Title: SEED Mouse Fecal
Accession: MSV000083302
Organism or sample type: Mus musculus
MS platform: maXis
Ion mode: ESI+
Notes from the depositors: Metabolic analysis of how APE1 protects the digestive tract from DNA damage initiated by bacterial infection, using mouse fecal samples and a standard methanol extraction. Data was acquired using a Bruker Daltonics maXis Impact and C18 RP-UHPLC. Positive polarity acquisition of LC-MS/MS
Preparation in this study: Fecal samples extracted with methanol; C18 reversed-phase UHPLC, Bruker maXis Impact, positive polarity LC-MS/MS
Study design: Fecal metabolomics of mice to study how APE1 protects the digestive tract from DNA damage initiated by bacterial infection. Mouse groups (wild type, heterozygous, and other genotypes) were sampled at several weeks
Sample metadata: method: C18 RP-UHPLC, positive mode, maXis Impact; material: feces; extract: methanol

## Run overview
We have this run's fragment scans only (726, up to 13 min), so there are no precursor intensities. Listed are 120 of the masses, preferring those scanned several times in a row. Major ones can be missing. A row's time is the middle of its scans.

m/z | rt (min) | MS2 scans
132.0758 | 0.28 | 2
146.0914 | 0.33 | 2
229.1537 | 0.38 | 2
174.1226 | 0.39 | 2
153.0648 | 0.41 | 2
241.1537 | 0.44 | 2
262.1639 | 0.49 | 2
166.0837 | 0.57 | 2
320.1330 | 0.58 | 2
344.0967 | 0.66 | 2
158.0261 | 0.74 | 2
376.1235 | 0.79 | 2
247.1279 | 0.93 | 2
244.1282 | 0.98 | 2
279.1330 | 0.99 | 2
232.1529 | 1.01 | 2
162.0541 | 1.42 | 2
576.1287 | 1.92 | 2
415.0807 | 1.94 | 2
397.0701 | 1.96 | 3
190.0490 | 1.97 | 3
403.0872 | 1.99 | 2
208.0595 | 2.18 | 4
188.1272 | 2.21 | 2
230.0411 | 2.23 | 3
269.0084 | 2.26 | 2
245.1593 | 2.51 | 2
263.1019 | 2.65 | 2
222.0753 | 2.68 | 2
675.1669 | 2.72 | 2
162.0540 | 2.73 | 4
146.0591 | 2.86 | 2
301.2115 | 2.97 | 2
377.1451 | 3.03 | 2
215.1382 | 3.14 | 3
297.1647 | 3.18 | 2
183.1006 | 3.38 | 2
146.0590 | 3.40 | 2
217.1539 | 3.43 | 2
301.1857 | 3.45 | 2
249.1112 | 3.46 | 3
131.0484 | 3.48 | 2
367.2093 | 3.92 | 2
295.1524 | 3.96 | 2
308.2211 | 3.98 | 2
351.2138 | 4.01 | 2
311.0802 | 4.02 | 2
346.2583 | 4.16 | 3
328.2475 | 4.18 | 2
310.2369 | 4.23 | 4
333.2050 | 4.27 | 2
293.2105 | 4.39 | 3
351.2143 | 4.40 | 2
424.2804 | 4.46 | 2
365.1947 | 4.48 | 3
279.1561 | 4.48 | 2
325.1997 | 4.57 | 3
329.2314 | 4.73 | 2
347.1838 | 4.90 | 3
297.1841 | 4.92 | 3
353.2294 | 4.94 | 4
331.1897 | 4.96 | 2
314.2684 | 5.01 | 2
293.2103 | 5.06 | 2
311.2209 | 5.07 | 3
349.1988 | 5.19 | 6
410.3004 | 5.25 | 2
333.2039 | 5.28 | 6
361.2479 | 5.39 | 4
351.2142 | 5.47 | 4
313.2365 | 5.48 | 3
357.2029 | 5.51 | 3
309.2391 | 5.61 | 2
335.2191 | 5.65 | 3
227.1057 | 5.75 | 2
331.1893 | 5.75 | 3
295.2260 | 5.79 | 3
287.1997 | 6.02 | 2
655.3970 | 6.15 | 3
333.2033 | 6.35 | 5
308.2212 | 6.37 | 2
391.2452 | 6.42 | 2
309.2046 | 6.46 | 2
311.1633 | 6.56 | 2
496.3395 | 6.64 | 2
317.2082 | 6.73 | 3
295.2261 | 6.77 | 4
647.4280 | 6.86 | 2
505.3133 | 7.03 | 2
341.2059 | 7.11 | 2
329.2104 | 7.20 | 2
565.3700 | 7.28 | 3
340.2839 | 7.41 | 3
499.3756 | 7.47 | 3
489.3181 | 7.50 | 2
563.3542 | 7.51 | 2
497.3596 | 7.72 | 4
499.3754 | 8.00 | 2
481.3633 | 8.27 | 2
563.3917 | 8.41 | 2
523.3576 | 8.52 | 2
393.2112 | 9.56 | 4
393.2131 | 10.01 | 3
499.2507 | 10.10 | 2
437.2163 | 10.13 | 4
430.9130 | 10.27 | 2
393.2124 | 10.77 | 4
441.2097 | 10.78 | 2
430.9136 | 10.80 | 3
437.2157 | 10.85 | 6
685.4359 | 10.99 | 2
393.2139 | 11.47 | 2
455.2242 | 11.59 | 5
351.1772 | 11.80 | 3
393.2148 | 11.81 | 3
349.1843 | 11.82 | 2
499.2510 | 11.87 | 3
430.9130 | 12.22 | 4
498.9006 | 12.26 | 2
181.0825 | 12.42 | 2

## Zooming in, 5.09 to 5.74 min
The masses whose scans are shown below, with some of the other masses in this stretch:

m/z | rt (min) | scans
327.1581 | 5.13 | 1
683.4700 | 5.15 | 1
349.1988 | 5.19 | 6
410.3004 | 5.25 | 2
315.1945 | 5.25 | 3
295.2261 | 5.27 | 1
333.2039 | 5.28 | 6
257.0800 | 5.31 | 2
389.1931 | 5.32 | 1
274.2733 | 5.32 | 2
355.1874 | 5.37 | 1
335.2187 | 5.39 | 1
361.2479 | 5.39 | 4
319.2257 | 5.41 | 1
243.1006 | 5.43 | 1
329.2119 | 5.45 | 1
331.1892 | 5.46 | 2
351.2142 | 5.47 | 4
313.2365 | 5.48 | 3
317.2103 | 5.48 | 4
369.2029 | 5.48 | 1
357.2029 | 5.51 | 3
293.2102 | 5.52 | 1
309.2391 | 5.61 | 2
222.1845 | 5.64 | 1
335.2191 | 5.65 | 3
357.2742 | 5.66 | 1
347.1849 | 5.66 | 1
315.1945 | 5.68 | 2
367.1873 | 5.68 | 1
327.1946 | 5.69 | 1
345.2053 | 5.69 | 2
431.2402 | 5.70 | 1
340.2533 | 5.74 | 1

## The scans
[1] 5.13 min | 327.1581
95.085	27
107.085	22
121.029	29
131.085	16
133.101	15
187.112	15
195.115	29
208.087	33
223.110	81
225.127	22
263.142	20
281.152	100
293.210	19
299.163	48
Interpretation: C20H23O4+; most likely C20H22O4 as [M+H]+. No structure assigned.
Peaks:
  299.163 C19H23O3+ (CO lost)
  281.152 C19H21O2+ (CH2O2 lost)
  263.142 C19H19O+ (CH2O2 + H2O lost)
  225.127 C16H17O+
  223.110 C16H15O+
  208.087 C15H12O+•
  131.085 C10H11+
  121.029 C7H5O2+
  107.085 C8H11+
  95.085 C7H11+
Structure candidates for C20H22O4 [M+H]+, most likely first:
  Cc1cc(=O)c(C)c2c3c1CC1C4CC(C)C(CC2)(C(=O)O4)C31O (9%)
  Cc1c2c3c(cc(=O)c1C)CCC14C(=O)OC(CC1C)C(C2)C34O (7%)
  CC12CCCC3(C)C1=C(OC2=O)C(=O)c1cc(C(C)(C)O)ccc13 (5%)
  not listed (79%)

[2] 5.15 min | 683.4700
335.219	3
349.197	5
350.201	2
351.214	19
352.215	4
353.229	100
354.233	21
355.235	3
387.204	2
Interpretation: Tentative composition C36H68NaO10+.
Peaks:
  349.197 C18H30NaO5+

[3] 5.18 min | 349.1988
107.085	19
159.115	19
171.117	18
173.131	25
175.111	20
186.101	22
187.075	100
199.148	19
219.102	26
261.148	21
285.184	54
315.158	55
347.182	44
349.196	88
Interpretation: Ranked ion formulas (unconfirmed): C20H29O5+ 0.55. The first would be C20H28O5 as [M+H]+. Under C20H29O5+: peaks explained: 315.158 C19H23O4+, 285.184 C19H25O2+, 261.148 C16H21O3+, 187.075 C12H11O2+, 175.111 C12H15O+, 173.131 C13H17+, 171.117 C13H15+, 159.115 C12H15+, 107.085 C8H11+.

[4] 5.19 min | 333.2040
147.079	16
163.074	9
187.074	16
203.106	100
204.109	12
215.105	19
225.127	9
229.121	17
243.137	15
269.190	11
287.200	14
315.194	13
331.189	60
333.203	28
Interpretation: Composition C20H29O4+; not identified further. This scan alone may not settle the call.
Peaks:
  333.203 precursor
  315.194 C20H27O3+ (H2O lost)
  287.200 C19H27O2+ (CH2O2 lost)
  269.190 C19H25O+ (CH2O2 + H2O lost)
  243.137 C16H19O2+ (C4H10O2 lost)
  229.121 C15H17O2+
  215.105 C14H15O2+
  203.106 C13H15O2+
  187.074 C12H11O2+
  163.074 C10H11O2+
  147.079 C10H11O+

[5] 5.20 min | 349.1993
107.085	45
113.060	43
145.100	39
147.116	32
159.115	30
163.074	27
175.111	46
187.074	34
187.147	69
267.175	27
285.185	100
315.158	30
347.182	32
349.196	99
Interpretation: Mass differences fit C6H10O5 to 187.147. Low-mass fragments fit 147.116 C11H15+, 145.100 C11H13+, 113.060 C6H9O2+, 107.085 C8H11+.

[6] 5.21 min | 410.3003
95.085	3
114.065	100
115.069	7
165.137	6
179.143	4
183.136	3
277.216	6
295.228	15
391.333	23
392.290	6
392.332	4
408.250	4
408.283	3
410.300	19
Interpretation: Ranked ion formulas (unconfirmed): C22H40N3O4+ 0.86. The first would be C22H39N3O4 as [M+H]+. Under C22H40N3O4+: assigned product ions: 392.290 C22H38N3O3+, 277.216 C18H29O2+, 179.143 C12H19O+, 165.137 C10H17N2+, 114.065 C4H8N3O+.

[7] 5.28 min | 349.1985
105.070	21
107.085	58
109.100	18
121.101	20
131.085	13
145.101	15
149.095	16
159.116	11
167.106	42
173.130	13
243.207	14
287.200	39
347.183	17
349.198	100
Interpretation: Tentative composition C20H29O5+.
Peaks:
  349.198 precursor
  287.200 C19H27O2+ (CH2O3 lost)
  167.106 C10H15O2+
  159.116 C12H15+
  149.095 C10H13O+
  145.101 C11H13+
  131.085 C10H11+
  121.101 C9H13+
  109.100 C8H13+
  107.085 C8H11+
  105.070 C8H9+

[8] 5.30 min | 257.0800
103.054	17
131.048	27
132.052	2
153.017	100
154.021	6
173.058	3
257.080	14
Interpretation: C15H12O4, seen as [M+H]+. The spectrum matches Pinocembrin, O=C1CC(c2ccccc2)Oc2cc(O)cc(O)c21 (MSI level 2).
Peaks:
  257.080 precursor
  173.058 C11H9O2+ (C4H4O2 lost)
  153.017 C7H5O4+
  131.048 C9H7O+
  103.054 C8H7+

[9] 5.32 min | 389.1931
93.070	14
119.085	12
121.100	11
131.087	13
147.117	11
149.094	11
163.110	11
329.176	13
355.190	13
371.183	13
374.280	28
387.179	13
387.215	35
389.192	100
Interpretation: Low-mass fragments fit 147.117 C11H15+, 121.100 C9H13+, 119.085 C9H11+, 93.070 C7H9+.

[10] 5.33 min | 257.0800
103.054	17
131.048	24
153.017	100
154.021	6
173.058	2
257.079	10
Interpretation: Putatively Pinocembrin (C15H12O4, [M+H]+): O=C1CC(c2ccccc2)Oc2cc(O)cc(O)c21 A positional isomer or stereoisomer could give the same spectrum.
Peaks:
  257.079 precursor
  173.058 C11H9O2+ (C4H4O2 lost)
  153.017 C7H5O4+
  131.048 C9H7O+
  103.054 C8H7+

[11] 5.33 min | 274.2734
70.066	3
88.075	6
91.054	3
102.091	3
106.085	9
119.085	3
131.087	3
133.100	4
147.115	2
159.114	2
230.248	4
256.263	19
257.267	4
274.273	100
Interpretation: Composition C16H36NO2+; not identified further.
Peaks:
  274.273 precursor
  256.263 C16H34NO+ (H2O lost)
  230.248 C14H32NO+ (C2H4O lost)

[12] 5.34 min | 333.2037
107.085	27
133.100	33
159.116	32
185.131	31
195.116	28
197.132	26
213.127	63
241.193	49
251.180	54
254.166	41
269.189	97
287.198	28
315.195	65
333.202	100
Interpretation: Composition C20H29O4+; not identified further.
Peaks:
  333.202 precursor
  315.195 C20H27O3+ (H2O lost)
  287.198 C19H27O2+ (CH2O2 lost)
  269.189 C19H25O+ (CH2O2 + H2O lost)
  254.166 C18H22O+•
  241.193 C18H25+ (C2H4O4 lost)
  213.127 C15H17O+
  197.132 C15H17+
  185.131 C14H17+
  159.116 C12H15+
  107.085 C8H11+

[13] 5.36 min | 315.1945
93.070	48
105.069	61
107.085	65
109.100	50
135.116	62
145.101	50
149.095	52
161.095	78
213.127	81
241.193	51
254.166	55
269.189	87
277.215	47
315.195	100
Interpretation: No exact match. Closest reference: 7-ethenyl-1,4a,7-trimethyl-6-oxo-2,3,4,8,8a,9,10,10a-octahydrophenanthrene-1-carboxylic acid, C=CC1(C)CC2CCC3C(C)(C(=O)O)CCCC3(C)C2=CC1=O ([M+H]+ 317.2111), shifted by -2.0157 (-H2). Formula C20H26O3, [M+H]+. Most simply two fewer hydrogens (one more ring or double bond), position undetermined. Treat the relationship as a lead only.
Peaks:
  315.195 precursor
  269.189 C19H25O+ (CH2O2 lost)
  241.193 C18H25+ (C2H2O3 lost)
  213.127 C15H17O+
  161.095 C11H13O+
  149.095 C10H13O+
  145.101 C11H13+
  135.116 C10H15+
  109.100 C8H13+
  107.085 C8H11+
  105.069 C8H9+
  93.070 C7H9+

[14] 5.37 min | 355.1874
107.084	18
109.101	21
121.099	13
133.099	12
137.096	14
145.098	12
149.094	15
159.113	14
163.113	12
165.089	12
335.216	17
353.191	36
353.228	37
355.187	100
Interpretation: C20H28NaO4+; most likely C20H28O4 as [M+Na]+. No structure assigned.

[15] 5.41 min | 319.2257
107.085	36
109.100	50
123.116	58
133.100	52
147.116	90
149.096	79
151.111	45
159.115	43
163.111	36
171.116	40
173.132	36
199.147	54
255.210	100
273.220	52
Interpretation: Composition C20H31O3+; not identified further.
Peaks:
  273.220 C19H29O+ (CH2O2 lost)
  255.210 C19H27+ (CH2O2 + H2O lost)
  199.147 C15H19+
  173.132 C13H17+
  171.116 C13H15+
  163.111 C11H15O+
  159.115 C12H15+
  151.111 C10H15O+
  149.096 C10H13O+
  147.116 C11H15+
  123.116 C9H15+
  109.100 C8H13+
  107.085 C8H11+

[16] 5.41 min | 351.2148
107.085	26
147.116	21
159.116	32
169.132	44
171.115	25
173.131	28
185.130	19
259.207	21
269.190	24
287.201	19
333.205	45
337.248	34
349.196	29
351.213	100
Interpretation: Composition C20H31O5+; not identified further.
Peaks:
  351.213 precursor
  333.205 C20H29O4+ (H2O lost)
  269.190 C19H25O+
  173.131 C13H17+
  159.116 C12H15+
  147.116 C11H15+
  107.085 C8H11+

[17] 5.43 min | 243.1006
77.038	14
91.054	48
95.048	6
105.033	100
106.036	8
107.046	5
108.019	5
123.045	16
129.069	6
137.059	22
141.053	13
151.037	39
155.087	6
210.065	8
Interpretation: C15H15O3+; most likely C15H14O3 as [M+H]+. No structure assigned.
Peaks:
  151.037 C8H7O3+ (C7H8 lost)
  137.059 C8H9O2+
  129.069 C10H9+
  105.033 C7H5O+
  95.048 C6H7O+
  91.054 C7H7+
  77.038 C6H5+

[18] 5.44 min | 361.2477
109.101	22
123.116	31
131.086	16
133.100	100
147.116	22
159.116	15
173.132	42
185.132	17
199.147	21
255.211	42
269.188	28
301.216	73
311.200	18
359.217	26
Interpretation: Low-mass fragments fit 173.132 C13H17+, 159.116 C12H15+, 147.116 C11H15+, 131.086 C10H11+, 123.116 C9H15+, 109.101 C8H13+. Ranked ion formulas (unconfirmed): C21H33N2O3+ 0.42.

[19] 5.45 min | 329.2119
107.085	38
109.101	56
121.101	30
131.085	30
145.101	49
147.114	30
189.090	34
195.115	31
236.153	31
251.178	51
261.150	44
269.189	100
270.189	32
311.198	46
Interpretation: Composition C21H29O3+; not identified further.
Peaks:
  311.198 C21H27O2+ (H2O lost)
  269.189 C19H25O+ (C2H4O2 lost)
  251.178 C19H23+ (C2H6O3 lost)
  195.115 C15H15+
  189.090 C12H13O2+
  145.101 C11H13+
  131.085 C10H11+
  121.101 C9H13+
  109.101 C8H13+
  107.085 C8H11+

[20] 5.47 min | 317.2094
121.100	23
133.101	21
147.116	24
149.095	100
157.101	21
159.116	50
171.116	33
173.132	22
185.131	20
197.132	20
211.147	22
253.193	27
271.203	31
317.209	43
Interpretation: Composition C20H29O3+; not identified further. Likely class: Prenol lipids.
Peaks:
  317.209 precursor
  271.203 C19H27O+ (CH2O2 lost)
  253.193 C19H25+ (CH2O2 + H2O lost)
  211.147 C16H19+
  197.132 C15H17+
  185.131 C14H17+
  173.132 C13H17+
  171.116 C13H15+
  159.116 C12H15+
  157.101 C12H13+
  149.095 C10H13O+
  147.116 C11H15+
  121.100 C9H13+

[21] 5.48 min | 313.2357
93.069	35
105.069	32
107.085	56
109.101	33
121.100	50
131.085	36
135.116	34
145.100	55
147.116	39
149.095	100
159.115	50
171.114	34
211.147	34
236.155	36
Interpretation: C18H33O4+; most likely C18H32O4 as [M+H]+. No structure assigned.
Peaks:
  211.147 C16H19+
  159.115 C12H15+
  149.095 C10H13O+
  147.116 C11H15+
  145.100 C11H13+
  135.116 C10H15+
  131.085 C10H11+
  121.100 C9H13+
  109.101 C8H13+
  107.085 C8H11+
  105.069 C8H9+
  93.069 C7H9+

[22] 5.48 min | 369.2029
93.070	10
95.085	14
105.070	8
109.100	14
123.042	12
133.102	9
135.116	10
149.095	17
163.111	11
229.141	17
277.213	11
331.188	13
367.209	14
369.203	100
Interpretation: Tentative composition C21H30NaO4+.
Peaks:
  369.203 precursor
  331.188 C20H27O4+ (CH3Na lost)
  229.141 C12H21O4+
  163.111 C11H15O+
  149.095 C10H13O+
  135.116 C10H15+
  109.100 C8H13+
  105.070 C8H9+
  95.085 C7H11+
  93.070 C7H9+

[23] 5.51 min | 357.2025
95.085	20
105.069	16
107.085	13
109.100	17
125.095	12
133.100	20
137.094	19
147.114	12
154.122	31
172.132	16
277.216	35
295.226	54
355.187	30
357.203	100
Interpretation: Tentative composition C20H30NaO4+.
Peaks:
  357.203 precursor
  277.216 C18H29O2+ (C2HNaO2 lost)
  125.095 C8H13O+
  109.100 C8H13+
  107.085 C8H11+
  105.069 C8H9+
  95.085 C7H11+

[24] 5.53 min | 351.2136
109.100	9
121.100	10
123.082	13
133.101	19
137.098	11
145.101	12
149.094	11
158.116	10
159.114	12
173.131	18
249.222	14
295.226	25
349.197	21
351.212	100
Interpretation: Low-mass fragments fit 173.131 C13H17+, 145.101 C11H13+, 121.100 C9H13+, 109.100 C8H13+.

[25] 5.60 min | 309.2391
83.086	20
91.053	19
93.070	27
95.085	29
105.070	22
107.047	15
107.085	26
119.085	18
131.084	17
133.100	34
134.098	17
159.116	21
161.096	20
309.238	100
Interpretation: Low-mass fragments fit 107.085 C8H11+, 105.070 C8H9+, 95.085 C7H11+, 93.070 C7H9+, 83.086 C6H11+.

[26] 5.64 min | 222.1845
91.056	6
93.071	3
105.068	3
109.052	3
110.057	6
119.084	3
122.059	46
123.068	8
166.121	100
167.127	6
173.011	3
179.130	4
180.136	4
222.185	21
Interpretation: C14H24NO+; most likely C14H23NO as [M+H]+. No structure assigned.
Peaks:
  222.185 precursor
  166.121 C10H16NO+ (C4H8 lost)
  122.059 C7H8NO+

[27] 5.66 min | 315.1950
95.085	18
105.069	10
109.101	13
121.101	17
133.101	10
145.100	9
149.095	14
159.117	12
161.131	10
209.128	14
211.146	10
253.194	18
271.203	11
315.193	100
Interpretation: Composition C20H27O3+; not identified further.
Peaks:
  315.193 precursor
  271.203 C19H27O+ (CO2 lost)
  253.194 C19H25+ (CH2O3 lost)
  211.146 C16H19+
  161.131 C12H17+
  159.117 C12H15+
  149.095 C10H13O+
  145.100 C11H13+
  121.101 C9H13+
  109.101 C8H13+
  105.069 C8H9+
  95.085 C7H11+

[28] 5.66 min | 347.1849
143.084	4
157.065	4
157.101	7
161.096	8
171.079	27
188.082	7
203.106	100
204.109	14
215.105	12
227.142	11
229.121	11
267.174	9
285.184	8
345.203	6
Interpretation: Precursor ion composition C20H27O5+; no structure assigned.
Peaks:
  285.184 C19H25O2+ (CH2O3 lost)
  267.174 C19H23O+ (CH4O4 lost)
  229.121 C15H17O2+
  227.142 C16H19O+
  215.105 C14H15O2+
  203.106 C13H15O2+
  171.079 C12H11O+
  161.096 C11H13O+
  157.101 C12H13+

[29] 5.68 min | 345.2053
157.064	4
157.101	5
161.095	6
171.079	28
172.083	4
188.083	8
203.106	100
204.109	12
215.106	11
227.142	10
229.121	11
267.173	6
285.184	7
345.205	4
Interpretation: C21H29O4+; most likely C21H28O4 as [M+H]+. No structure assigned. Likely class: Prenol lipids.
Peaks:
  345.205 precursor
  285.184 C19H25O2+ (C2H4O2 lost)
  267.173 C19H23O+ (C2H6O3 lost)
  229.121 C15H17O2+
  227.142 C16H19O+
  215.106 C14H15O2+
  203.106 C13H15O2+
  171.079 C12H11O+
  161.095 C11H13O+
  157.101 C12H13+
  157.064 C11H9O+
Structure candidates for C21H28O4 [M+H]+, most likely first:
  Methyl 15-hydroxy-7-oxodehydroabietate, COC(=O)C1(C)CCCC2(C)c3ccc(C(C)(C)O)cc3C(=O)CC12 (38%)
  COC(=O)C1(C)CCCC2(C)c3cc(OC)c(C(C)=O)cc3CCC12 (27%)
  COC(=O)C1(C)CCCC2(C)c3cc(O)c(C(C)C)cc3C(=O)CC12 (5%)
  not listed (30%)

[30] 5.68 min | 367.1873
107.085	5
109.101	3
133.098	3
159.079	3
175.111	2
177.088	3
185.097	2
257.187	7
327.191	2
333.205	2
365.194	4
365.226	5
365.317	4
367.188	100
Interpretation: Appears at about the same time as scan 29, and together they fit one molecule, C21H28O4, as [M+H]+ there and [M+Na]+ here. That would make the ion C21H28NaO4+.
Peaks:
  367.188 precursor
  177.088 C9H14NaO2+
  175.111 C12H15O+
  159.079 C11H11O+
  109.101 C8H13+
  107.085 C8H11+
Structure candidates for C21H28O4 [M+Na]+, most likely first:
  21-hydroxypregn-4-ene-3,11,20-trione, CC12CCC(=O)C=C1CCC1C2C(=O)CC2(C)C(C(=O)CO)CCC12 (34%)
  CC(=O)C12OC1CC1C3CCC4=CC(=O)CCC4(C)C3C(O)CC12C (4%)
  not listed (62%)

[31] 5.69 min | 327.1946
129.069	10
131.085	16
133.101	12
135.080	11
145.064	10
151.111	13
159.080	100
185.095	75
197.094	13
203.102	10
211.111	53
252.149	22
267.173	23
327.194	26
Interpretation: Composition C21H27O3+; not identified further.
Peaks:
  327.194 precursor
  267.173 C19H23O+ (C2H4O2 lost)
  252.149 C18H20O+•
  211.111 C15H15O+
  185.095 C13H13O+
  159.080 C11H11O+
  151.111 C10H15O+
  145.064 C10H9O+
  135.080 C9H11O+
  131.085 C10H11+
  129.069 C10H9+
Structure candidates for C21H26O3 [M+H]+, most likely first:
  COC(=O)C1(C)CCCC2(C)c3ccc(C=CC=O)cc3CCC12 (7%)
  C=C(C)c1ccc2c(c1)C(=O)CC1C(C)(C(=O)OC)CCCC21C (in silico) (6%)
  not listed (87%)

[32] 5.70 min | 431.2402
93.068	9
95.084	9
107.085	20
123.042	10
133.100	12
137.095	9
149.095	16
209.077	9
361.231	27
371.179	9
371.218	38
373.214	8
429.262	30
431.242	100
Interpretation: Mass differences fit C2H4O2 to 371.218. Low-mass fragments fit 107.085 C8H11+, 95.084 C7H11+.

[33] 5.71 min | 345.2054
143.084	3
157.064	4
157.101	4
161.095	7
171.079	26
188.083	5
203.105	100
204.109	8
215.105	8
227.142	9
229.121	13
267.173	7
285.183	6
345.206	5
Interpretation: Composition C21H29O4+; not identified further. Likely class: Prenol lipids.
Peaks:
  345.206 precursor
  285.183 C19H25O2+ (C2H4O2 lost)
  267.173 C19H23O+ (C2H6O3 lost)
  229.121 C15H17O2+
  227.142 C16H19O+
  215.105 C14H15O2+
  203.105 C13H15O2+
  171.079 C12H11O+
  161.095 C11H13O+
  157.101 C12H13+
  157.064 C11H9O+

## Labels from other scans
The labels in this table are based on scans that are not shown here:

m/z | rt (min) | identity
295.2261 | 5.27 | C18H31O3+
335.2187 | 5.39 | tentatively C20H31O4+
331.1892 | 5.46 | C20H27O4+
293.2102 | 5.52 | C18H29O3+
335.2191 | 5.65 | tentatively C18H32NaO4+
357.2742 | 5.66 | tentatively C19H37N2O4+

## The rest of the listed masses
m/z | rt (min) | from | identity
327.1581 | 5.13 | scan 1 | probably C20H22O4 [M+H]+
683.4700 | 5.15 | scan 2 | tentatively C36H68NaO10+
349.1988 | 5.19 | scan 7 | tentatively C20H29O5+
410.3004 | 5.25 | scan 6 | unlabelled
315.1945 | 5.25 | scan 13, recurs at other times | probably C20H26O3 [M+H]+ (perhaps background, or a peak's tail)
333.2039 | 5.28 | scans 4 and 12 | probably C20H29O4+
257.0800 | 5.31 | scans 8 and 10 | putatively Pinocembrin, C15H12O4 [M+H]+
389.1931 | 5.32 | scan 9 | unlabelled
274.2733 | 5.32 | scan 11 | C16H36NO2+
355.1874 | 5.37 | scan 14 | probably C20H28O4 [M+Na]+
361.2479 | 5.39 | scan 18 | unlabelled
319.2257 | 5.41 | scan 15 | C20H31O3+
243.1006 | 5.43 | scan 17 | probably C15H14O3 [M+H]+
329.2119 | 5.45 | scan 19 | C21H29O3+
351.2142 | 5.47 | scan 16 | C20H31O5+
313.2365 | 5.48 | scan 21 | probably C18H32O4 [M+H]+
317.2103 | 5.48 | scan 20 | C20H29O3+
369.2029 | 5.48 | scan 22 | tentatively C21H30NaO4+
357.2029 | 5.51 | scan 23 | tentatively C20H30NaO4+
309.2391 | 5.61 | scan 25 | unlabelled
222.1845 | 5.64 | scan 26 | probably C14H23NO [M+H]+
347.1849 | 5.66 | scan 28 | C20H27O5+
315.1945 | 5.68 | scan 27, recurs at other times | C20H27O3+ (perhaps background, or a peak's tail)
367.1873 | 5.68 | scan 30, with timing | probably [M+Na]+ of the molecule that gives 345.2053 (C21H28O4)
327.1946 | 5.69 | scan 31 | C21H27O3+
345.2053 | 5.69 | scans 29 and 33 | probably C21H28O4 [M+H]+
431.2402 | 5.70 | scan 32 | unlabelled
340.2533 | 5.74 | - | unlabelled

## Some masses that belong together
- At 5.69 min, 2 masses probably come from one molecule, C21H28O4: 345.2053 [M+H]+ and 367.1873 [M+Na]+.